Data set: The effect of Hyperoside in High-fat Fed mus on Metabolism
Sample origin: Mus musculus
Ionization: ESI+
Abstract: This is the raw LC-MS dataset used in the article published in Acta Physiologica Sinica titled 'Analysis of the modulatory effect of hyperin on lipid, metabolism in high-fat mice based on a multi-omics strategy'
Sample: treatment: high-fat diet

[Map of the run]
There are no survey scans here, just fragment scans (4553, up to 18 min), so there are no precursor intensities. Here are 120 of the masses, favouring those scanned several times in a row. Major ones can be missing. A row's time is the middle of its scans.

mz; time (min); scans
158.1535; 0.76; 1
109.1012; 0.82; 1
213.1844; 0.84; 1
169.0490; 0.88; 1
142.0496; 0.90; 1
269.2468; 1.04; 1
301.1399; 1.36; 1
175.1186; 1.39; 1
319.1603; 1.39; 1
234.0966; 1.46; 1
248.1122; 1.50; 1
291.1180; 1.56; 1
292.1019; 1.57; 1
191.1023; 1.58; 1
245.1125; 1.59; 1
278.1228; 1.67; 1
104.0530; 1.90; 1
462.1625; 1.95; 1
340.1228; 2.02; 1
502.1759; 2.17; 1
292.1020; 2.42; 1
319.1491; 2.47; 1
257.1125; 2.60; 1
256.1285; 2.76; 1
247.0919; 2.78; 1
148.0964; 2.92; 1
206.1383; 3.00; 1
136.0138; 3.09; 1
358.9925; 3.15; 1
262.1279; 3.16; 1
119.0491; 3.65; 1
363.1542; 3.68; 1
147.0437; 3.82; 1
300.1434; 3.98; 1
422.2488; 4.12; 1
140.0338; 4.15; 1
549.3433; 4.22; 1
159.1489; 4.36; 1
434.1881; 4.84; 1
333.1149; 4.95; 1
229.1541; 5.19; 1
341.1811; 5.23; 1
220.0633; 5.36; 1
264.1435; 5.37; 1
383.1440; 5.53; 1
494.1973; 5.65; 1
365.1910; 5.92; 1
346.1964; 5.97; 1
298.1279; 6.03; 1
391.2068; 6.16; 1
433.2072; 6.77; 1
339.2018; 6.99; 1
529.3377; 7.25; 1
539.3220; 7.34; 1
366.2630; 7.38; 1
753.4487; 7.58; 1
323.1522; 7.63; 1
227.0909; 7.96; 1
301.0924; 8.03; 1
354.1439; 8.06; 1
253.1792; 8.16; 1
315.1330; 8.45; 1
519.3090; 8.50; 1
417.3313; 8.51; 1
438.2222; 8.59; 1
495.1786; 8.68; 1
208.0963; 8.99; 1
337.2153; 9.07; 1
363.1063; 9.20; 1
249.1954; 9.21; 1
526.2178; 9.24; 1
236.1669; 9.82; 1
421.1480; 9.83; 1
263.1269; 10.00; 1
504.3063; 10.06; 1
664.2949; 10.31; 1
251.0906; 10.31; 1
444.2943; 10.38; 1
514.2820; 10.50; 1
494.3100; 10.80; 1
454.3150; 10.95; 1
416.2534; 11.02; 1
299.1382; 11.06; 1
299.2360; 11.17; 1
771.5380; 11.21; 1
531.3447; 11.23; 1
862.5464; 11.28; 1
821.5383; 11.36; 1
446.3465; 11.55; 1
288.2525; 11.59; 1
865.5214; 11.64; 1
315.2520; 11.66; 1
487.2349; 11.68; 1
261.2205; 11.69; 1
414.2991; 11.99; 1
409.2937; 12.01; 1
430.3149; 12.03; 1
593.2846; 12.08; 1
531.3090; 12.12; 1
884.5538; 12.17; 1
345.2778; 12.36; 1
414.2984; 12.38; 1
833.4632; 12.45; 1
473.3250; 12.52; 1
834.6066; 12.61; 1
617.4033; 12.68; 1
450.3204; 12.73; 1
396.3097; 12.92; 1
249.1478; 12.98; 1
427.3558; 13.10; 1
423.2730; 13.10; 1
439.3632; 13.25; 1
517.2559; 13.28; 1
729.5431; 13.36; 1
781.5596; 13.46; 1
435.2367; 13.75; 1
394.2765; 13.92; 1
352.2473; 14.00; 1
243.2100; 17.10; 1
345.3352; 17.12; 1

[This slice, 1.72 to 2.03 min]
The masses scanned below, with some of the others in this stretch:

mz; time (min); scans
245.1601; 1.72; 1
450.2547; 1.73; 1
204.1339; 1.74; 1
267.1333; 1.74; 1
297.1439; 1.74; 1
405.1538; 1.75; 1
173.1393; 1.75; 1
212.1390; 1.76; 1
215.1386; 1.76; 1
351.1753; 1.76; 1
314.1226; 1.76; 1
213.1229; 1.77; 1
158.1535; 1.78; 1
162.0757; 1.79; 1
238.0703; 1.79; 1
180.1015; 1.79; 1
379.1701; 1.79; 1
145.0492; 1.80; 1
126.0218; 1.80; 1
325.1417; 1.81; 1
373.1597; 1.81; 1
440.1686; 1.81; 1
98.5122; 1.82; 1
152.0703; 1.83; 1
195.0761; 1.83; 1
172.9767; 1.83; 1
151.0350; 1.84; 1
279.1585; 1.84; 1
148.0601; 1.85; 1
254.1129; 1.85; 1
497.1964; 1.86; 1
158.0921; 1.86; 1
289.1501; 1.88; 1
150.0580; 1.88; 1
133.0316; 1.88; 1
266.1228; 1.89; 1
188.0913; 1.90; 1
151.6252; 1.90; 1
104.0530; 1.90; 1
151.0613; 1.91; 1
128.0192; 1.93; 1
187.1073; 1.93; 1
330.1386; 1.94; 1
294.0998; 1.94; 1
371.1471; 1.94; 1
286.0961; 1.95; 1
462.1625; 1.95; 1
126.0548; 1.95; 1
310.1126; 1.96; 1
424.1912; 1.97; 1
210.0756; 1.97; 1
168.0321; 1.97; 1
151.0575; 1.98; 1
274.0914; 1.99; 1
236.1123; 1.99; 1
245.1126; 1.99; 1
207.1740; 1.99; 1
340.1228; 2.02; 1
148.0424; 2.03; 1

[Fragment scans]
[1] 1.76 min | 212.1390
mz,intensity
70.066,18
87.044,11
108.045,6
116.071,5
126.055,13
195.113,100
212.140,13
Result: Ion formula C10H18N3O2+; adduct and structure open.
Structure candidates, most likely first: 17% O=C1C2CCCN2C(=O)C2CCCN12 as [M+NH4]+; 4% NCCCC1NC(=O)C2CCCN2C1=O as [M+H]+; 79% something else
Assigned peaks: 212.140 precursor; 195.113 C10H15N2O2+ (loss of NH3); 126.055 C6H8NO2+ (loss of C4H10N2); 116.071 C5H10NO2+ (loss of C5H8N2); 108.045 C6H6NO+; 87.044 C4H7O2+; 70.066 C4H8N+

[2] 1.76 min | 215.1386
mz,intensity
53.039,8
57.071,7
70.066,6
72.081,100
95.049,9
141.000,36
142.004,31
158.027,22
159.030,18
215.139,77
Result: Ion formula C10H19N2O3+; adduct and structure open. Another ion of the same compound would help confirm this.

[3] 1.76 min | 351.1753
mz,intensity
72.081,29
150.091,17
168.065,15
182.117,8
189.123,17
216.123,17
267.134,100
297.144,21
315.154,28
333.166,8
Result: Likely formula C14H26N2O8 ([M+H]+, ion C14H27N2O8+).
Assigned peaks: 333.166 C14H25N2O7+ (loss of H2O); 315.154 C14H23N2O6+ (loss of 2 H2O); 297.144 C14H21N2O5+ (loss of 3 H2O); 267.134 C13H19N2O4+; 216.123 C10H18NO4+; 189.123 C8H17N2O3+; 182.117 C10H16NO2+; 168.065 C8H10NO3+; 150.091 C9H12NO+; 72.081 C4H10N+

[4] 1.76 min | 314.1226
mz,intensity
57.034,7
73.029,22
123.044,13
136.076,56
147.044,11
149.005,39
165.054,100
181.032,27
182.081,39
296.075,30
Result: Best ion formula, uncertain: C14H20NO7+. The call may need more than this one scan.
Structure candidates for C14H19NO7 [M+H]+, most likely first: 6% O=C(O)C(Cc1ccc(O)cc1)NCC1(O)OCC(O)C1O (in silico); 4% O=C(O)C(Cc1ccc(O)cc1)NCC(=O)C(O)C(O)CO (in silico); 90% something else
Assigned peaks: 182.081 C9H12NO3+; 165.054 C9H9O3+; 147.044 C9H7O2+; 136.076 C8H10NO+; 123.044 C7H7O2+; 73.029 C3H5O2+; 57.034 C3H5O+

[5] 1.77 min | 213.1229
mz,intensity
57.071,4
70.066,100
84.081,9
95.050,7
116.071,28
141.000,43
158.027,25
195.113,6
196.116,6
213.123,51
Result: Likely formula C10H16N2O3 ([M+H]+, ion C10H17N2O3+).
Structure candidates for C10H16N2O3 [M+H]+, most likely first: 29% Pro-Pro, O=C(O)C1CCCN1C(=O)C1CCCN1; 71% something else
Assigned peaks: 213.123 precursor; 195.113 C10H15N2O2+ (loss of H2O); 116.071 C5H10NO2+ (loss of C5H7NO); 95.050 C6H7O+; 84.081 C5H10N+; 70.066 C4H8N+; 57.071 C4H9+

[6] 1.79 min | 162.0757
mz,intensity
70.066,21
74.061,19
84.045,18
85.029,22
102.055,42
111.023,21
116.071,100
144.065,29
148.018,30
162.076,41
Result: Likely formula C6H11NO4 ([M+H]+, ion C6H12NO4+).
Assigned peaks: 162.076 precursor; 144.065 C6H10NO3+ (loss of H2O); 116.071 C5H10NO2+ (loss of CH2O2); 102.055 C4H8NO2+ (loss of C2H4O2); 85.029 C4H5O2+ (loss of C2H7NO2); 84.045 C4H6NO+ (loss of C2H6O3); 74.061 C3H8NO+ (loss of C3H4O3); 70.066 C4H8N+ (loss of C2H4O4)

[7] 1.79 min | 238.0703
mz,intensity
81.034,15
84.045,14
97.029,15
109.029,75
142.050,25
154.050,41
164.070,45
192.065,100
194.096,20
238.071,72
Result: Likely formula C11H11NO5 ([M+H]+, ion C11H12NO5+).
Structure candidates for C11H11NO5 [M+H]+, most likely first: 8% O=C(CN1C(=O)CCC1C(=O)O)c1ccco1; 4% O=Cc1ccc(CN2C(=O)CCC2C(=O)O)o1 (in silico); 88% something else
Assigned peaks: 238.071 precursor; 192.065 C10H10NO3+ (loss of CH2O2); 164.070 C9H10NO2+ (loss of C2H2O3); 154.050 C7H8NO3+ (loss of C4H4O2); 142.050 C6H8NO3+ (loss of C5H4O2); 109.029 C6H5O2+; 97.029 C5H5O2+; 84.045 C4H6NO+; 81.034 C5H5O+

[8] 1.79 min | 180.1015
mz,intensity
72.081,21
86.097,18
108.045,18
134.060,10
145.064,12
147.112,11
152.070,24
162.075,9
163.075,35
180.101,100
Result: Likely formula C10H13NO2 ([M+H]+, ion C10H14NO2+).
Assigned peaks: 180.101 precursor; 163.075 C10H11O2+ (loss of NH3); 152.070 C8H10NO2+ (loss of C2H4); 145.064 C10H9O+ (loss of H2O + NH3); 134.060 C8H8NO+ (loss of C2H6O); 108.045 C6H6NO+ (loss of C4H8O); 72.081 C4H10N+

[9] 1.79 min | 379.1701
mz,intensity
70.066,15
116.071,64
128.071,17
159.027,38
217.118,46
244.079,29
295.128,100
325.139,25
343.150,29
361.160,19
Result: Likely formula C15H26N2O9 ([M+H]+, ion C15H27N2O9+).
Assigned peaks: 361.160 C15H25N2O8+ (loss of H2O); 343.150 C15H23N2O7+ (loss of 2 H2O); 325.139 C15H21N2O6+ (loss of 3 H2O); 295.128 C14H19N2O5+; 217.118 C9H17N2O4+; 128.071 C6H10NO2+; 116.071 C5H10NO2+; 70.066 C4H8N+

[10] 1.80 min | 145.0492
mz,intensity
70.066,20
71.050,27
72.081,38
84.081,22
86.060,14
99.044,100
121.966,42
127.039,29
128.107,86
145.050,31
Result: Neutral losses: H2O to 127.039, CH2O2 to 99.044, C2H2O3 to 71.050. Fragments with one fitting formula: 127.039 C6H7O3+, 99.044 C5H7O2+.

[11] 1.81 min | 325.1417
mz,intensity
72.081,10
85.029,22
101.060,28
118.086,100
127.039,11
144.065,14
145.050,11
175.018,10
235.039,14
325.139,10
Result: Fragments with one fitting formula: 145.050 C6H9O4+, 144.065 C6H10NO3+, 127.039 C6H7O3+, 118.086 C5H12NO2+, 101.060 C5H9O2+, 85.029 C4H5O2+. Candidate ion formulas, none certain: C12H25N2O6S+ 0.18.

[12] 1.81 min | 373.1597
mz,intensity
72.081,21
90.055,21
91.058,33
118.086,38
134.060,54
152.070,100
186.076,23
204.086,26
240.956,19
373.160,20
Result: Best ion formula, uncertain: C16H25N2O8+.
Structure candidates, most likely first: 6% COC(=O)c1ccccc1OC1OC(CO)C(O)C(O)C1NC(C)=O as [M+NH4]+; 5% CC(=O)NC1C(OCc2c(CO)cnc(C)c2O)OC(CO)C(O)C1O as [M+H]+; 4% CC(=O)NC1C(OCc2cnc(C)c(O)c2CO)OC(CO)C(O)C1O as [M+H]+; 3% CC(=O)NC1C(OC(C)C(=Cc2cocn2)CO)OC(CO)C(O)C1O as [M+H]+ (in silico); 82% something else
Assigned peaks: 373.160 precursor; 204.086 C8H14NO5+; 186.076 C8H12NO4+; 152.070 C8H10NO2+; 134.060 C8H8NO+; 118.086 C5H12NO2+; 90.055 C3H8NO2+; 72.081 C4H10N+

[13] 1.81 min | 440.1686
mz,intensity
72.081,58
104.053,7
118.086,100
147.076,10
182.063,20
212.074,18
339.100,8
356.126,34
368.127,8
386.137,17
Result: Neutral losses: 3 H2O to 386.137. Fragments with one fitting formula: 147.076 C5H11N2O3+, 118.086 C5H12NO2+.

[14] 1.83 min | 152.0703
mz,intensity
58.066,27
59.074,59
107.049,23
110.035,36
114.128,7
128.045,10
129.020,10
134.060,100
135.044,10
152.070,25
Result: Ion formula C8H10NO2+; adduct and structure open.
Assigned peaks: 152.070 precursor; 135.044 C8H7O2+ (loss of NH3); 134.060 C8H8NO+ (loss of H2O); 107.049 C7H7O+ (loss of CH3NO)

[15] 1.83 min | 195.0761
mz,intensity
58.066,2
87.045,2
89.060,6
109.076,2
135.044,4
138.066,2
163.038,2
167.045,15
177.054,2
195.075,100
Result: Best ion formula, uncertain: C9H11N2O3+.
Assigned peaks: 195.075 precursor; 167.045 C7H7N2O3+ (loss of C2H4); 135.044 C8H7O2+ (loss of CH4N2O); 109.076 C6H9N2+ (loss of C3H2O3); 87.045 C4H7O2+; 58.066 C3H8N+

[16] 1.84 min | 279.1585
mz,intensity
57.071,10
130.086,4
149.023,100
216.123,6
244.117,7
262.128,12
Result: Likely formula C16H22O4 ([M+H]+, ion C16H23O4+).
Structure candidates for C16H22O4 [M+H]+, most likely first: 23% Diisobutyl phthalate, CC(C)COC(=O)c1ccccc1C(=O)OCC(C)C; 17% Dibutyl phthalate, CCCCOC(=O)c1ccccc1C(=O)OCCCC; 6% Octyl hydrogen phthalate, CCCCCCCCOC(=O)c1ccccc1C(=O)O; 54% something else
Assigned peaks: 149.023 C8H5O3+; 57.071 C4H9+

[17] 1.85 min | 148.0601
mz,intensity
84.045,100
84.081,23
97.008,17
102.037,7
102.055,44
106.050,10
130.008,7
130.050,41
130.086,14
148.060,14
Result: [M+H]+ of C5H9NO4: glutamic acid, NC(CCC(=O)O)C(=O)O.
Structure candidates for C5H9NO4 [M+H]+, most likely first: 94% glutamic acid, NC(CCC(=O)O)C(=O)O; 6% something else
Assigned peaks: 148.060 precursor; 130.050 C5H8NO3+ (loss of H2O); 106.050 C3H8NO3+ (loss of C2H2O); 102.055 C4H8NO2+ (loss of CH2O2); 84.045 C4H6NO+ (loss of CH2O2 + H2O)

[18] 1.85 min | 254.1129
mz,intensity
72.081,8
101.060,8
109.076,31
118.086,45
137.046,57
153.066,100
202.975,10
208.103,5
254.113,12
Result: Best ion formula, uncertain: C11H16N3O4+.
Assigned peaks: 254.113 precursor; 153.066 C7H9N2O2+; 118.086 C5H12NO2+; 109.076 C6H9N2+; 101.060 C5H9O2+; 72.081 C4H10N+

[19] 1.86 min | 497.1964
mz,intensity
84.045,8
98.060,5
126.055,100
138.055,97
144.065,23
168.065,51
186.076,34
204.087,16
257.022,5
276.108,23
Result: [M+H]+ of (NAG)(NAM)-None (C19H32N2O13); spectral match. CC(=O)NC1C(OC2C(CO)OC(O)C(NC(C)=O)C2OC(C)C(=O)O)OC(CO)C(O)C1O Isomers are not excluded.
Assigned peaks: 276.108 C11H18NO7+ (*C1C(CO)OC(O)C(NC(C)=O)C1OC(C)C(=O)O); 204.087 C8H14NO5+ HexNAc oxonium; 186.076 C8H12NO4+; 168.065 C8H10NO3+; 144.065 C6H10NO3+; 138.055 C7H8NO2+; 126.055 C6H8NO2+; 98.060 C5H8NO+; 84.045 C4H6NO+

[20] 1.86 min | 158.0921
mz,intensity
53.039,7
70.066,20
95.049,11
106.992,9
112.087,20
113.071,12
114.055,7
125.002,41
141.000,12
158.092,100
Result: Likely formula C6H11N3O2 ([M+H]+, ion C6H12N3O2+).

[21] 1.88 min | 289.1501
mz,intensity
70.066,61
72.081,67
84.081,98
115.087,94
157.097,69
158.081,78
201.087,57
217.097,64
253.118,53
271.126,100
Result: Fragments with one fitting formula: 158.081 C7H12NO3+, 157.097 C7H13N2O2+, 115.087 C5H11N2O+.

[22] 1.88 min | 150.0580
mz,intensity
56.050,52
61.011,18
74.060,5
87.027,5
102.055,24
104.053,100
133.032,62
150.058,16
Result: Putatively Methionine (C5H11NO2S, [M+H]+): CSCCC(N)C(=O)O.
Assigned peaks: 150.058 precursor; 133.032 C5H9O2S+ (loss of NH3); 104.053 C4H10NS+ (loss of CH2O2); 102.055 C4H8NO2+ (loss of CH4S); 87.027 C4H7S+ (loss of CH5NO2); 74.060 C3H8NO+ (loss of C2H4OS); 61.011 C2H5S+ (loss of C3H7NO2); 56.050 C3H6N+ (loss of C2H6O2S)

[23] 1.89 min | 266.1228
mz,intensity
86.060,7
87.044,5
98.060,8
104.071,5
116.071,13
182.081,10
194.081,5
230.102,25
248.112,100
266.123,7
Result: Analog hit: a known compound | O=CC(NCC(O)CO)C(O)C(O)C(O)CO | [M+H]+ | delta +12.0000 | +C. Likely C10H19NO7, observed as [M+H]+. The formula is firmer than the structure.
Assigned peaks: 266.123 precursor; 248.112 C10H18NO6+ (loss of H2O); 230.102 C10H16NO5+ (loss of 2 H2O); 194.081 C10H12NO3+; 182.081 C9H12NO3+; 116.071 C5H10NO2+; 104.071 C4H10NO2+; 98.060 C5H8NO+; 86.060 C4H8NO+

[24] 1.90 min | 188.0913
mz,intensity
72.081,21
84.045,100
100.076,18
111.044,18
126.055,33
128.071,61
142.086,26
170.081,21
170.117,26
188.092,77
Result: Best ion formula, uncertain: C8H14NO4+. The call may need more than this one scan.
Structure candidates for C8H15NO5 [M+H-H2O]+, most likely first: 8% 3-acetamido-3,6-dideoxy-glucose, CC(=O)NC1C(O)C(C)OC(O)C1O; 7% 2-(Acetylamino)-2,6-Dideoxy-Alpha-Galactopyranose, CC(=O)NC1C(O)OC(C)C(O)C1O; 85% something else
Assigned peaks: 188.092 precursor; 170.081 C8H12NO3+ (loss of H2O); 142.086 C7H12NO2+ (loss of CH2O2); 128.071 C6H10NO2+ (loss of C2H4O2); 126.055 C6H8NO2+ (loss of C2H6O2); 111.044 C6H7O2+ (loss of C2H7NO2); 100.076 C5H10NO+ (loss of C3H4O3); 84.045 C4H6NO+; 72.081 C4H10N+

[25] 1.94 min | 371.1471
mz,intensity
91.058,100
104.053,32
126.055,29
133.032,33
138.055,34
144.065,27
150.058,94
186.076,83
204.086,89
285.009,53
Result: Possibly a dimer of the ion at 186.076. Fragments with one fitting formula: 144.065 C6H10NO3+, 138.055 C7H8NO2+, 126.055 C6H8NO2+. Candidate ion formulas, none certain: C13H27N2O8S+ 0.12.

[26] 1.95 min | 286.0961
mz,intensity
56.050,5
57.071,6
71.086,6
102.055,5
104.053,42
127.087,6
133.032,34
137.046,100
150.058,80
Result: Candidate ion formulas, none certain: C10H16N5O3S+ 0.67. Top candidate: [M+H]+ of C10H15N5O3S. If C10H16N5O3S+: fragment formulas: 150.058 C5H12NO2S+, 137.046 C5H5N4O+, 133.032 C5H9O2S+, 127.087 C6H11N2O+, 104.053 C4H10NS+, 102.055 C4H8NO2+, 71.086 C5H11+, 57.071 C4H9+, 56.050 C3H6N+.

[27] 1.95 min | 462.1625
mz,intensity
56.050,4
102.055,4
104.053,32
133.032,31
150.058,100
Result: Candidate ion formulas, none certain: C16H32NO12S+ 0.18.

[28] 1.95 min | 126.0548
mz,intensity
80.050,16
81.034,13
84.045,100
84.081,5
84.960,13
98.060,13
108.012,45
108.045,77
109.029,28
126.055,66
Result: Likely formula C6H7NO2 ([M+H]+, ion C6H8NO2+).
Structure candidates for C6H7NO2 [M+H]+, most likely first: 6% 4-Aminocatechol, Nc1ccc(O)c(O)c1; 3% 3-aminobenzene-1,2-diol, Nc1cccc(O)c1O; 3% 4-aminobenzene-1,3-diol, Nc1ccc(O)cc1O; 88% something else
Assigned peaks: 126.055 precursor; 109.029 C6H5O2+ (loss of NH3); 108.045 C6H6NO+ (loss of H2O); 98.060 C5H8NO+ (loss of CO); 84.045 C4H6NO+ (loss of C2H2O); 81.034 C5H5O+ (loss of CH3NO); 80.050 C5H6N+ (loss of CH2O2)

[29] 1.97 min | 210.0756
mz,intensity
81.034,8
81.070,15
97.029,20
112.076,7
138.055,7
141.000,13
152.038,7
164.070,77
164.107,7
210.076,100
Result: Likely formula C10H11NO4 ([M+H]+, ion C10H12NO4+).
Assigned peaks: 210.076 precursor; 164.070 C9H10NO2+ (loss of CH2O2); 138.055 C7H8NO2+ (loss of C3H4O2); 112.076 C6H10NO+ (loss of C4H2O3); 97.029 C5H5O2+; 81.070 C6H9+; 81.034 C5H5O+

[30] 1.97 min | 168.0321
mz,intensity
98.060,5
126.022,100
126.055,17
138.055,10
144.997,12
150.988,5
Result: Tentatively N-Acetyltaurine, CC(=O)NCCS(=O)(=O)O (C4H9NO4S, [M+H]+).
Structure candidates for C4H9NO4S [M+H]+, most likely first: 68% N-Acetyltaurine, CC(=O)NCCS(=O)(=O)O; 32% something else
Assigned peaks: 126.022 C2H8NO3S+ (loss of C2H2O)

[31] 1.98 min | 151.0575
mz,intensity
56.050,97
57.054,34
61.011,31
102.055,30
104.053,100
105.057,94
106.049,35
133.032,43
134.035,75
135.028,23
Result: Not annotated.

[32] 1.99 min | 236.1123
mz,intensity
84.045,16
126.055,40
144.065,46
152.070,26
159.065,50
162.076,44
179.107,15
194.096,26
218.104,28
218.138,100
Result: Likely formula C9H17NO6 ([M+H]+, ion C9H18NO6+).
Structure candidates for C9H17NO6 [M+H]+, most likely first: 22% CCC(=O)NC1C(O)OC(CO)C(O)C1O; 4% COC1C(O)C(CO)OC(O)C1NC(C)=O; 3% COCC1OC(O)C(NC(C)=O)C(O)C1O; 71% something else
Assigned peaks: 162.076 C6H12NO4+ (loss of C3H6O2); 159.065 C7H11O4+ (loss of C2H7NO2); 152.070 C8H10NO2+; 144.065 C6H10NO3+ (loss of C3H8O3); 126.055 C6H8NO2+; 84.045 C4H6NO+

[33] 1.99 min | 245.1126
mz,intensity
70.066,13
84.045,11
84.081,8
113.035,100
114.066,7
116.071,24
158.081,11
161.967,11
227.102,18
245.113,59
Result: Tentatively Glu-Pro, NC(CCC(=O)O)C(=O)N1CCCC1C(=O)O or a related isomer (C10H16N2O5, [M+H]+). Class: Carboxylic acids and derivatives.
Structure candidates for C10H16N2O5 [M+H]+, most likely first: 35% Glu-Pro, NC(CCC(=O)O)C(=O)N1CCCC1C(=O)O; 65% something else
Assigned peaks: 245.113 precursor; 227.102 C10H15N2O4+ (loss of H2O); 158.081 C7H12NO3+ (loss of C3H5NO2); 116.071 C5H10NO2+; 113.035 C4H5N2O2+; 84.081 C5H10N+; 84.045 C4H6NO+; 70.066 C4H8N+

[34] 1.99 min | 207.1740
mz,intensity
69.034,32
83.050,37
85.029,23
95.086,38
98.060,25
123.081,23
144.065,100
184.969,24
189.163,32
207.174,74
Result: Best ion formula, uncertain: C14H23O+.
Structure candidates for C14H22O [M+H]+, most likely first: 5% 3,6,8,8-tetramethyl-1,2,3,3a,7,8a-hexahydroazulen-4-one, CC1=CC(=O)C2C(C)CCC2C(C)(C)C1; 5% delta-Methylionone, CC(=O)C(C)=CC1=C(C)CCCC1(C)C; 4% 7,7-dimethyl-6-methylidenetricyclo[6.2.1.01,5]undecan-2-ol, C=C1C2CCC(O)C23CCC(C3)C1(C)C; 86% something else
Assigned peaks: 207.174 precursor; 189.163 C14H21+ (loss of H2O); 123.081 C8H11O+ (loss of C6H12); 95.086 C7H11+; 83.050 C5H7O+; 69.034 C4H5O+

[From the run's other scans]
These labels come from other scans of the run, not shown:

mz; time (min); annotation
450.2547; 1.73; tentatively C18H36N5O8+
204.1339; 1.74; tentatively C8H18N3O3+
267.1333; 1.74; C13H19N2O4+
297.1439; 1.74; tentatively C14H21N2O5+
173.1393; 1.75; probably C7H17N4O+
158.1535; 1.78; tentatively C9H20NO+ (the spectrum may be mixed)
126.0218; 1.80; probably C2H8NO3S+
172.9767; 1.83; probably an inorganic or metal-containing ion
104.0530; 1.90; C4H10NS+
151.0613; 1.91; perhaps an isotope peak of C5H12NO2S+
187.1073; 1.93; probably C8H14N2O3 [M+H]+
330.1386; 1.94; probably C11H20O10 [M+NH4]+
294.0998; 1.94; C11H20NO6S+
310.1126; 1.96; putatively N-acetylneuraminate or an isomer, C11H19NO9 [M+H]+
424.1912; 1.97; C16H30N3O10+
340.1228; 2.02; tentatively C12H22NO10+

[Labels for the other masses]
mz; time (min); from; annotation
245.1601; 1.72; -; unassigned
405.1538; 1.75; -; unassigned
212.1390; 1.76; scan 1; C10H18N3O2+
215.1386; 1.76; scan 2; probably C10H19N2O3+
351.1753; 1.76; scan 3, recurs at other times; probably C14H26N2O8 [M+H]+ (perhaps background, or a peak's tail)
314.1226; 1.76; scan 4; tentatively C14H20NO7+
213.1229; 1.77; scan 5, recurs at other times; probably C10H16N2O3 [M+H]+ (perhaps background, or a peak's tail)
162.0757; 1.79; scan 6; probably C6H11NO4 [M+H]+
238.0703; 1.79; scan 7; probably C11H11NO5 [M+H]+
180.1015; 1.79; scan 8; probably C10H13NO2 [M+H]+
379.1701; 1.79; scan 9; probably C15H26N2O9 [M+H]+
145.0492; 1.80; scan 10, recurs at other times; unassigned (perhaps background, or a peak's tail)
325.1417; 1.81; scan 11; unassigned
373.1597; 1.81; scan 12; tentatively C16H25N2O8+
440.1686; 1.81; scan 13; unassigned
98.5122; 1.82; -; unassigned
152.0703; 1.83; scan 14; C8H10NO2+
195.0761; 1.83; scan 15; tentatively C9H11N2O3+
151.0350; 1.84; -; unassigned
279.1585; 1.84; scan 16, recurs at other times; probably C16H22O4 [M+H]+ (perhaps background, or a peak's tail)
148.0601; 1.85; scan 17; glutamic acid, C5H9NO4 [M+H]+
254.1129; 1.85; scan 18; tentatively C11H16N3O4+
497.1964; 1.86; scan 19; putatively (NAG)(NAM)-None, C19H32N2O13 [M+H]+
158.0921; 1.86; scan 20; probably C6H11N3O2 [M+H]+
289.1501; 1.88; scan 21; unassigned
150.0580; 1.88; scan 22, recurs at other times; putatively Methionine, C5H11NO2S [M+H]+ (perhaps background, or a peak's tail)
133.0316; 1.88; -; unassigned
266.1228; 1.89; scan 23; probably C10H19NO7 [M+H]+
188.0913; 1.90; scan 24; tentatively C8H14NO4+
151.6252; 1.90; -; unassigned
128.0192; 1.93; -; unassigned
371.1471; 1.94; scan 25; unassigned
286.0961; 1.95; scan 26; unassigned
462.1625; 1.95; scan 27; unassigned
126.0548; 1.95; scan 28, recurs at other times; probably C6H7NO2 [M+H]+ (perhaps background, or a peak's tail)
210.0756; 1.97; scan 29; probably C10H11NO4 [M+H]+
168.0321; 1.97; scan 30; tentatively N-Acetyltaurine, C4H9NO4S [M+H]+
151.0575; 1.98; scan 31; unassigned
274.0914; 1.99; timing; probably [M+H-2H2O]+ of the molecule that gives 310.1126 (putatively N-acetylneuraminate or an isomer)
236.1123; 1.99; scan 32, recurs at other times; probably C9H17NO6 [M+H]+ (perhaps background, or a peak's tail)
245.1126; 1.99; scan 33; tentatively Glu-Pro or an isomer, C10H16N2O5 [M+H]+
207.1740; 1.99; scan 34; tentatively C14H23O+
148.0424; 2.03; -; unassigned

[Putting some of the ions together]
- At 1.96 min, 2 masses probably come from one molecule, putatively N-acetylneuraminate or an isomer (C11H19NO9): 310.1126 [M+H]+ and 274.0914 [M+H-2H2O]+.